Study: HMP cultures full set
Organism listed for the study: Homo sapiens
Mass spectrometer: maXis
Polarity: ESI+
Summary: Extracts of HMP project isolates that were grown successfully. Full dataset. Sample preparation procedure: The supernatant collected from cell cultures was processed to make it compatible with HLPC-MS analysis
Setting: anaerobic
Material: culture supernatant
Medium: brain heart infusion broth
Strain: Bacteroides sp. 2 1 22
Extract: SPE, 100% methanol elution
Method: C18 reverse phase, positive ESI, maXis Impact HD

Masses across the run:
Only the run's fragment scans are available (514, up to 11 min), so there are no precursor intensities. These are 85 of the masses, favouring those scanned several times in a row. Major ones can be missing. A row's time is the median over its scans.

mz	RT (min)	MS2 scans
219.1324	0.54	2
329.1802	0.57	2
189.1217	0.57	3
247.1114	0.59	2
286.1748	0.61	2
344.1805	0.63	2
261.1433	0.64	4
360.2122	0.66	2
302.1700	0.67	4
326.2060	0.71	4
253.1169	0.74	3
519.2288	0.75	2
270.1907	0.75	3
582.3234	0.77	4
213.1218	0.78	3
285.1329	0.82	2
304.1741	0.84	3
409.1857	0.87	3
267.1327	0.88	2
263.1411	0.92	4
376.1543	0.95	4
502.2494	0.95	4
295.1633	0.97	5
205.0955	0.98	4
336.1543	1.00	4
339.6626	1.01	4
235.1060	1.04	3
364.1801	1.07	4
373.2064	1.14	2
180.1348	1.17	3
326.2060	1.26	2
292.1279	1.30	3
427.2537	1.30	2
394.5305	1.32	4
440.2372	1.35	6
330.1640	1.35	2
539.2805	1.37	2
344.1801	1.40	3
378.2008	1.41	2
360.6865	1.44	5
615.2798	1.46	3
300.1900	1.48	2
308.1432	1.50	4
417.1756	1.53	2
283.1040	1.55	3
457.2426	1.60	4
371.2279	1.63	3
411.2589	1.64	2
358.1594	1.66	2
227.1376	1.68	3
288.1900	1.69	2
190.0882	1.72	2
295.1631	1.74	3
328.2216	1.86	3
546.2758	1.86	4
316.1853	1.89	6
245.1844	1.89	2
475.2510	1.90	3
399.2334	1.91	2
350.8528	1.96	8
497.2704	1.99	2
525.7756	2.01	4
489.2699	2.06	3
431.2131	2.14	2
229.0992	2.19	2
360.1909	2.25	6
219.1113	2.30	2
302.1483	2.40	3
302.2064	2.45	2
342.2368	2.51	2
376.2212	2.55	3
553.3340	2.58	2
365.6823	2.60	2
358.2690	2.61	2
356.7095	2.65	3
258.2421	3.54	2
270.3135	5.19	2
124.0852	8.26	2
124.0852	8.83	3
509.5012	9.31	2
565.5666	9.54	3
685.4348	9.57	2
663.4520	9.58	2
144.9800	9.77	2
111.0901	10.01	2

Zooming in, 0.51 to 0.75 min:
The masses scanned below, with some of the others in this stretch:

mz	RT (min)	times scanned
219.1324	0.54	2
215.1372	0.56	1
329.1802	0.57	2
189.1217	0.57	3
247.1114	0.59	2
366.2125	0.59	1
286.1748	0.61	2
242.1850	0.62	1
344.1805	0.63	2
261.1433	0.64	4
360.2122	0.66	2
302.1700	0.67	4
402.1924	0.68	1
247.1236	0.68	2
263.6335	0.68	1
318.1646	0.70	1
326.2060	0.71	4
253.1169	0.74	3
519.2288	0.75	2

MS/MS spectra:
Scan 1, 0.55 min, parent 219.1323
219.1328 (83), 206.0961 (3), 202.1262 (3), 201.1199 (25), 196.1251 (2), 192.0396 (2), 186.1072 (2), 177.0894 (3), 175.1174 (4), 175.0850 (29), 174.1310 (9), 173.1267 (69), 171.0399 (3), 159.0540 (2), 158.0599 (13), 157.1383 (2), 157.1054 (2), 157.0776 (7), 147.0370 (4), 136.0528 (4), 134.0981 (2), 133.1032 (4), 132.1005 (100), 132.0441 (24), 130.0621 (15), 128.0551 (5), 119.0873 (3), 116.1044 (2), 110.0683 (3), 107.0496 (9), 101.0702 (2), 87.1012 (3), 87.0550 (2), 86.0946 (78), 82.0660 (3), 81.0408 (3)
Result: Tentatively Serylleucine, CC(C)CC(NC(=O)C(N)CO)C(=O)O or a related isomer (C9H18N2O4, [M+H]+). Estimated probability 0.63. Class: Carboxylic acids and derivatives. This scan alone may not settle the call.
Structure candidates for C9H18N2O4 [M+H]+, most likely first: Serylleucine, CC(C)CC(NC(=O)C(N)CO)C(=O)O (0.19); Ser-Ile, CCC(C)C(NC(=O)C(N)CO)C(=O)O (0.03); something else (0.78)
Assigned peaks: 219.1328 = C9H19N2O4+ (precursor); 173.1267 = C8H17N2O2+ (CH2O2 lost); 132.1005 = C6H14NO2+ (C3H5NO2 lost); 107.0496 = C7H7O+

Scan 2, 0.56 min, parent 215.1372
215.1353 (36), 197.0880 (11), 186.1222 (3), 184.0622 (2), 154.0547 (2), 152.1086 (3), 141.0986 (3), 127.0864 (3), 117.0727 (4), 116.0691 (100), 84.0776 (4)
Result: Likely formula C10H18N2O3 ([M+H]+, ion C10H19N2O3+). Estimated probability 0.82. Class: Carboxylic acids and derivatives. This scan alone may not settle the call.
Assigned peaks: 116.0691 = C5H10NO2+ (C5H9NO lost)

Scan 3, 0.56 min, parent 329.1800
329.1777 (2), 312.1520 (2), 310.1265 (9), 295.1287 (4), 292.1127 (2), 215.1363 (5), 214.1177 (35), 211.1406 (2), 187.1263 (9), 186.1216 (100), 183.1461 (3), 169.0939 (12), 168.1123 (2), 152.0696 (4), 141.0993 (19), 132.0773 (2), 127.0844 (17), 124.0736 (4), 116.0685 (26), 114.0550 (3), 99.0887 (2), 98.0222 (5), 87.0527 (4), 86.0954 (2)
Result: Best ion formula, uncertain: C14H25N4O5+. This scan alone may not settle the call.

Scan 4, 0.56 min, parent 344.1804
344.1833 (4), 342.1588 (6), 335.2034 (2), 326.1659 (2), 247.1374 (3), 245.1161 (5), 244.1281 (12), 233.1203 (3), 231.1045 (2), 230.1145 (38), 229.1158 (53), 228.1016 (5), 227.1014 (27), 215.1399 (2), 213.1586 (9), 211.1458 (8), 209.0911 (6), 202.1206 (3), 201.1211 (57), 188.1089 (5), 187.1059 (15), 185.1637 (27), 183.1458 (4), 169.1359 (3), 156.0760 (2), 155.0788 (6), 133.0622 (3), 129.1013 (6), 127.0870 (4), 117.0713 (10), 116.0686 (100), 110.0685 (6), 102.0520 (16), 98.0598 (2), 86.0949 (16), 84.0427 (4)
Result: Ion formula C15H26N3O6+; adduct and structure open. This scan alone may not settle the call.

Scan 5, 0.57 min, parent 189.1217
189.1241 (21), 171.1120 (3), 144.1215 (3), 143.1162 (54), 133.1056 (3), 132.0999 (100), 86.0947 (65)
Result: Best ion formula, uncertain: C8H17N2O3+. This scan alone may not settle the call. Much of the strong signal is not assigned to this ion.

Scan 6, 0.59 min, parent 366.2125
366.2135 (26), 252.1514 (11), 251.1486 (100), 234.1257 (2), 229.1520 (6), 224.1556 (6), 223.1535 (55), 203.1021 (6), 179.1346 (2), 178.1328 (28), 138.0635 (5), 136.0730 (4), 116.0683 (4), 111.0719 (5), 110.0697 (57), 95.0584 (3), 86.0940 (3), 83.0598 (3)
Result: Tentatively CC(C)CC(N)C(=O)NC(Cc1cnc[nH]1)C(=O)N1CCCC1C(=O)O or a related isomer (C17H27N5O4, [M+H]+). Estimated probability 0.52.
Structure candidates for C17H27N5O4 [M+H]+, most likely first: CC(C)CC(N)C(=O)NC(Cc1cnc[nH]1)C(=O)N1CCCC1C(=O)O (0.39); CCC(C)C(N)C(=O)NC(Cc1cnc[nH]1)C(=O)N1CCCC1C(=O)O (0.17); something else (0.44)
Assigned peaks: 366.2135 = C17H28N5O4+ (precursor); 251.1486 = C12H19N4O2+ (C5H9NO2 lost); 223.1535 = C11H19N4O+ (C6H9NO3 lost); 203.1021 = C8H15N2O4+ (C9H13N3 lost); 178.1328 = C10H16N3+ (C7H12N2O4 lost); 110.0697 = C5H8N3+

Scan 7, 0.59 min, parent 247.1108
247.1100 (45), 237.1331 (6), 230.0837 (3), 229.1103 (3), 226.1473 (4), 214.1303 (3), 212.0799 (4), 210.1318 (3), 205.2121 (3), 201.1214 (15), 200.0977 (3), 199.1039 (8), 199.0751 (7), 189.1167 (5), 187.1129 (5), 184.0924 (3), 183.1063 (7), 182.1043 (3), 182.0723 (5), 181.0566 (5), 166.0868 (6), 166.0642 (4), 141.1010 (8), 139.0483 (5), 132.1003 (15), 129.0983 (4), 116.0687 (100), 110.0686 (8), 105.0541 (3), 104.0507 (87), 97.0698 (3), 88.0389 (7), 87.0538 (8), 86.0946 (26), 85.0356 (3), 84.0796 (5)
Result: Ion formula C10H19N2O3S+; adduct and structure open. This scan alone may not settle the call.

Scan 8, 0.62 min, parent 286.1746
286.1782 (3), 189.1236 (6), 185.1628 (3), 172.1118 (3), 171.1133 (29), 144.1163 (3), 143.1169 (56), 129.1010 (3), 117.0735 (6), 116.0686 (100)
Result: Likely formula C13H23N3O4 ([M+H]+, ion C13H24N3O4+). Much of the strong signal is not assigned to this ion.

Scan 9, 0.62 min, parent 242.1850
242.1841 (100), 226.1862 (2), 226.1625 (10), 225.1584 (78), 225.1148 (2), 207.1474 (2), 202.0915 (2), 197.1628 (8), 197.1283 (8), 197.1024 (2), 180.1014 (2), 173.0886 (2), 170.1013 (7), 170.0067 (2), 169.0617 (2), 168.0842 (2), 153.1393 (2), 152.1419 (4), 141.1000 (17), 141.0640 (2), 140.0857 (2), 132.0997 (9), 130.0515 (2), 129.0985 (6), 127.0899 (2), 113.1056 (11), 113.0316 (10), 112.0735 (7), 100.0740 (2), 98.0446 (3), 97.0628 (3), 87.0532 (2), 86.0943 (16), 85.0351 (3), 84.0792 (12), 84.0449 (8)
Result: Likely formula C12H23N3O2 ([M+H]+, ion C12H24N3O2+). This scan alone may not settle the call. Estimated probability 0.77.
Assigned peaks: 242.1841 = C12H24N3O2+ (precursor); 225.1584 = C12H21N2O2+ (NH3 lost); 197.1628 = C11H21N2O+ (CH3NO lost); 197.1283 = C10H17N2O2+ (C2H7N lost); 152.1419 = C10H18N+ (C2H6N2O2 lost); 84.0449 = C4H6NO+ (C8H18N2O lost)

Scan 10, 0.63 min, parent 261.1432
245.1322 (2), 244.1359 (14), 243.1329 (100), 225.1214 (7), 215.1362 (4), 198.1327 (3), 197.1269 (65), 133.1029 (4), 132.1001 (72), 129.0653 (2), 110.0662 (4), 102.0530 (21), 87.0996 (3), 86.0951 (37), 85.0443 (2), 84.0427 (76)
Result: Likely formula C11H20N2O5 ([M+H]+, ion C11H21N2O5+). Estimated probability 0.89. Class: Carboxylic acids and derivatives. This scan alone may not settle the call.
Structure candidates for C11H20N2O5 [M+H]+, most likely first: Glu-Leu, CC(C)CC(NC(=O)C(N)CCC(=O)O)C(=O)O (0.16); glutamylisoleucine, CCC(C)C(NC(=O)C(N)CCC(=O)O)C(=O)O (0.08); something else (0.76)
Assigned peaks: 243.1329 = C11H19N2O4+ (H2O lost); 225.1214 = C11H17N2O3+ (2 H2O lost); 197.1269 = C10H17N2O2+ (CH2O2 + H2O lost); 86.0951 = C5H12N+ (C6H9NO5 lost)

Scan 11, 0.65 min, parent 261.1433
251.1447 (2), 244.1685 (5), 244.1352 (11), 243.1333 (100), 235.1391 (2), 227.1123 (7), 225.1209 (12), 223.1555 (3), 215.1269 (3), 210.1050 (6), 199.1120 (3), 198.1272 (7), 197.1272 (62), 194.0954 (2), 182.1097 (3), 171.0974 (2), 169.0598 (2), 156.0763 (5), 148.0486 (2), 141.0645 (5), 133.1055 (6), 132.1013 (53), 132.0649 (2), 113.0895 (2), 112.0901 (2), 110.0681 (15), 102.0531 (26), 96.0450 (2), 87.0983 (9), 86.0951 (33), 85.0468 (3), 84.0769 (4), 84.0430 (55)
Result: Likely formula C11H20N2O5 ([M+H]+, ion C11H21N2O5+). Estimated probability 0.94. Class: Carboxylic acids and derivatives.
Structure candidates for C11H20N2O5 [M+H]+, most likely first: glutamylisoleucine, CCC(C)C(NC(=O)C(N)CCC(=O)O)C(=O)O (0.43); Glu-Leu, CC(C)CC(NC(=O)C(N)CCC(=O)O)C(=O)O (0.03); gamma-Glu-Ile, CCC(C)C(NC(=O)CCC(N)C(=O)O)C(=O)O (0.03); something else (0.51)
Assigned peaks: 243.1333 = C11H19N2O4+ (H2O lost); 197.1272 = C10H17N2O2+ (CH2O2 + H2O lost); 141.0645 = C6H9N2O2+ (C5H12O3 lost); 132.1013 = C6H14NO2+ (C5H7NO3 lost); 86.0951 = C5H12N+ (C6H9NO5 lost); 84.0430 = C4H6NO+ (C7H15NO4 lost)

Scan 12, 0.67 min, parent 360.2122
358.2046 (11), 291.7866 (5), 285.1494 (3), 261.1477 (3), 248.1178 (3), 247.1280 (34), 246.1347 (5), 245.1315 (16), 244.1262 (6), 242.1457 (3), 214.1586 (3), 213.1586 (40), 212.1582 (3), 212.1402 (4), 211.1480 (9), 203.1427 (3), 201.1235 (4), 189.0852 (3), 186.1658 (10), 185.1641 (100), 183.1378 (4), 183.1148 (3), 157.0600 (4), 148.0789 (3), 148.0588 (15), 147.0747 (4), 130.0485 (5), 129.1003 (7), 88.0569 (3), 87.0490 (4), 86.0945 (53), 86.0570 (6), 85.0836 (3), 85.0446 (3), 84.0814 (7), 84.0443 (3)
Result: Likely formula C16H29N3O6 ([M+H]+, ion C16H30N3O6+). Estimated probability 0.95. Class: Polypeptides.
Structure candidates for C16H29N3O6 [M+H]+, most likely first: Leu-Val-Glu, CC(C)CC(N)C(=O)NC(C(=O)NC(CCC(=O)O)C(=O)O)C(C)C (0.18); Ile-Val-Glu, CCC(C)C(N)C(=O)NC(C(=O)NC(CCC(=O)O)C(=O)O)C(C)C (0.09); Val-Leu-Glu, CC(C)CC(NC(=O)C(N)C(C)C)C(=O)NC(CCC(=O)O)C(=O)O (0.04); something else (0.69)
Assigned peaks: 247.1280 = C10H19N2O5+ (C6H11NO lost); 213.1586 = C11H21N2O2+ (C5H9NO4 lost); 185.1641 = C10H21N2O+ (C6H9NO5 lost); 183.1378 = C11H19O2+ (C5H11N3O4 lost); 148.0588 = C5H10NO4+; 147.0747 = C5H11N2O3+; 130.0485 = C5H8NO3+; 84.0814 = C5H10N+

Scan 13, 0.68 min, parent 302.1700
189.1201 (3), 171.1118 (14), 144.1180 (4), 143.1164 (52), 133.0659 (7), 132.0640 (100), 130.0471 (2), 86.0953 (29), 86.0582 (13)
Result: Likely formula C13H23N3O5 ([M+H]+, ion C13H24N3O5+). Estimated probability 0.99. Class: Carboxylic acids and derivatives.
Structure candidates for C13H23N3O5 [M+H]+, most likely first: CC(C)CC(NC(=O)CN)C(=O)N1CC(O)CC1C(=O)O (0.27); CCC(C)C(NC(=O)CN)C(=O)N1CC(O)CC1C(=O)O (in silico) (0.06); something else (0.67)
Assigned peaks: 171.1118 = C8H15N2O2+ (C5H9NO3 lost); 143.1164 = C7H15N2O+ (C6H9NO4 lost); 132.0640 = C5H10NO3+ (C8H14N2O2 lost); 86.0953 = C5H12N+

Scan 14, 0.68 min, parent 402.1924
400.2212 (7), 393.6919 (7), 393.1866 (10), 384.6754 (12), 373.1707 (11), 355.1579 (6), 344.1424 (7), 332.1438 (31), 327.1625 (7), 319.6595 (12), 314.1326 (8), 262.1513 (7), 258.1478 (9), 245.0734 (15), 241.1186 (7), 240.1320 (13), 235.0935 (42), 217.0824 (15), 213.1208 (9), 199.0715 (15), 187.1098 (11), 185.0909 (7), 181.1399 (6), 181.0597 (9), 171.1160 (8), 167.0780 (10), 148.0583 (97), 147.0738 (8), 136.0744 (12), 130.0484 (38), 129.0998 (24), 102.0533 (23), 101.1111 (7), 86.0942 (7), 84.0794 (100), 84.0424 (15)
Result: Fragments with one fitting formula: 171.1160 C13H15+, 84.0794 C5H10N+. Possible markers: 84.0794 (lysine or pipecolate immonium). No confident formula. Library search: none.

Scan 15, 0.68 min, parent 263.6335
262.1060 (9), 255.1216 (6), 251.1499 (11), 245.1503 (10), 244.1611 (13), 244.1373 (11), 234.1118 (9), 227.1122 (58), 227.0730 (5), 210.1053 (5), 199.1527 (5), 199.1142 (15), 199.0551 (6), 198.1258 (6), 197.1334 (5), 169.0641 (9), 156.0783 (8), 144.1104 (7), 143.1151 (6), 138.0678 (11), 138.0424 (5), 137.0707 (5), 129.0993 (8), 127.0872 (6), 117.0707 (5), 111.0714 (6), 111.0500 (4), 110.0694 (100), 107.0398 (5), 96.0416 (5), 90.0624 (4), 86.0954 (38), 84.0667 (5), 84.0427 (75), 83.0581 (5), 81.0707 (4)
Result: No confident formula. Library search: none.

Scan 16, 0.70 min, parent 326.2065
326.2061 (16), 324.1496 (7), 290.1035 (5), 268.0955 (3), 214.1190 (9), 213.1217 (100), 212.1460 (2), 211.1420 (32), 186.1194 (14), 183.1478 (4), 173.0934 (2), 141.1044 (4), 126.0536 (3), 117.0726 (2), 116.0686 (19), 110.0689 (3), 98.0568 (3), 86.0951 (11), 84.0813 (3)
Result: Likely formula C16H27N3O4 ([M+H]+, ion C16H28N3O4+). Estimated probability 0.91.
Structure candidates for C16H27N3O4 [M+H]+, most likely first: Ile-Pro-Pro, CCC(C)C(N)C(=O)N1CCCC1C(=O)N1CCCC1C(=O)O (0.39); Leu-Pro-Pro, CC(C)CC(N)C(=O)N1CCCC1C(=O)N1CCCC1C(=O)O (0.36); something else (0.25)
Assigned peaks: 326.2061 = C16H28N3O4+ (precursor); 214.1190 = C9H16N3O3+ (C7H12O lost); 213.1217 = C10H17N2O3+ (C6H11NO lost); 211.1420 = C11H19N2O2+ (C5H9NO2 lost); 86.0951 = C5H12N+

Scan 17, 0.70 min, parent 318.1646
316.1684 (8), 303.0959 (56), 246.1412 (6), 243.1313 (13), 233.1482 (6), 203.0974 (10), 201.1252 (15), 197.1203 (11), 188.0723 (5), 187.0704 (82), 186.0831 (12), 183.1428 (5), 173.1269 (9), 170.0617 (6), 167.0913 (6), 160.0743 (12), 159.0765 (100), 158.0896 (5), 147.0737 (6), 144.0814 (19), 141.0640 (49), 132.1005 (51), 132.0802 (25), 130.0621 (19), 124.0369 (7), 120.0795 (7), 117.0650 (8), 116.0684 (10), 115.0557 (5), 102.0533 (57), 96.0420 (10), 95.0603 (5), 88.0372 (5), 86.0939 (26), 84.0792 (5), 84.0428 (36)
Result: Likely formula C13H23N3O6 ([M+H]+, ion C13H24N3O6+). This scan alone may not settle the call. Estimated probability 0.78.
Structure candidates for C13H23N3O6 [M+H]+, most likely first: Glu-Gly-Leu, CC(C)CC(NC(=O)CNC(=O)C(N)CCC(=O)O)C(=O)O (0.12); Glu-Gly-Ile, CCC(C)C(NC(=O)CNC(=O)C(N)CCC(=O)O)C(=O)O (0.03); something else (0.85)
Assigned peaks: 233.1482 = C10H21N2O4+ (C3H3NO2 lost); 201.1252 = C12H15N3+•; 187.0704 = C7H11N2O4+ (C6H13NO2 lost); 173.1269 = C8H17N2O2+ (C5H7NO4 lost); 167.0913 = C6H15O5+ (C7H9N3O lost); 160.0743 = C10H10NO+; 159.0765 = C6H11N2O3+ (C7H13NO3 lost); 144.0814 = C10H10N+; 132.1005 = C6H14NO2+ (C7H10N2O4 lost); 132.0802 = C9H10N+; 117.0650 = C4H9N2O2+; 95.0603 = C5H7N2+

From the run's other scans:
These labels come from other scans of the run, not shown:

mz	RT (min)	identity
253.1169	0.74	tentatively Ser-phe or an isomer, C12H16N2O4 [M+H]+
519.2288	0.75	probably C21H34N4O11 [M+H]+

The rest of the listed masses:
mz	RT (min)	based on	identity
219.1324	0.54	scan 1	tentatively Serylleucine or an isomer, C9H18N2O4 [M+H]+
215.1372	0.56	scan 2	probably C10H18N2O3 [M+H]+
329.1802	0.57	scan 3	tentatively C14H25N4O5+
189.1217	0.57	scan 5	tentatively C8H17N2O3+ (the spectrum may be mixed)
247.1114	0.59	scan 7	probably C10H19N2O3S+
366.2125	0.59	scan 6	tentatively CC(C)CC(N)C(=O)NC(Cc1cnc[nH]1)C(=O)N1CCCC1C(=O)O or an isomer, C17H27N5O4 [M+H]+
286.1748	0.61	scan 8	probably C13H23N3O4 [M+H]+ (the spectrum may be mixed)
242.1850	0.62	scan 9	probably C12H23N3O2 [M+H]+
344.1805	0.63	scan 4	probably C15H26N3O6+
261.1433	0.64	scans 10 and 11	probably C11H20N2O5 [M+H]+
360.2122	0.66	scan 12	probably C16H29N3O6 [M+H]+
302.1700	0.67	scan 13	probably C13H23N3O5 [M+H]+
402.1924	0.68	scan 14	no label
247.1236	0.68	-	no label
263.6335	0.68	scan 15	no label
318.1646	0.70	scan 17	probably C13H23N3O6 [M+H]+
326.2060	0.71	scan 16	probably C16H27N3O4 [M+H]+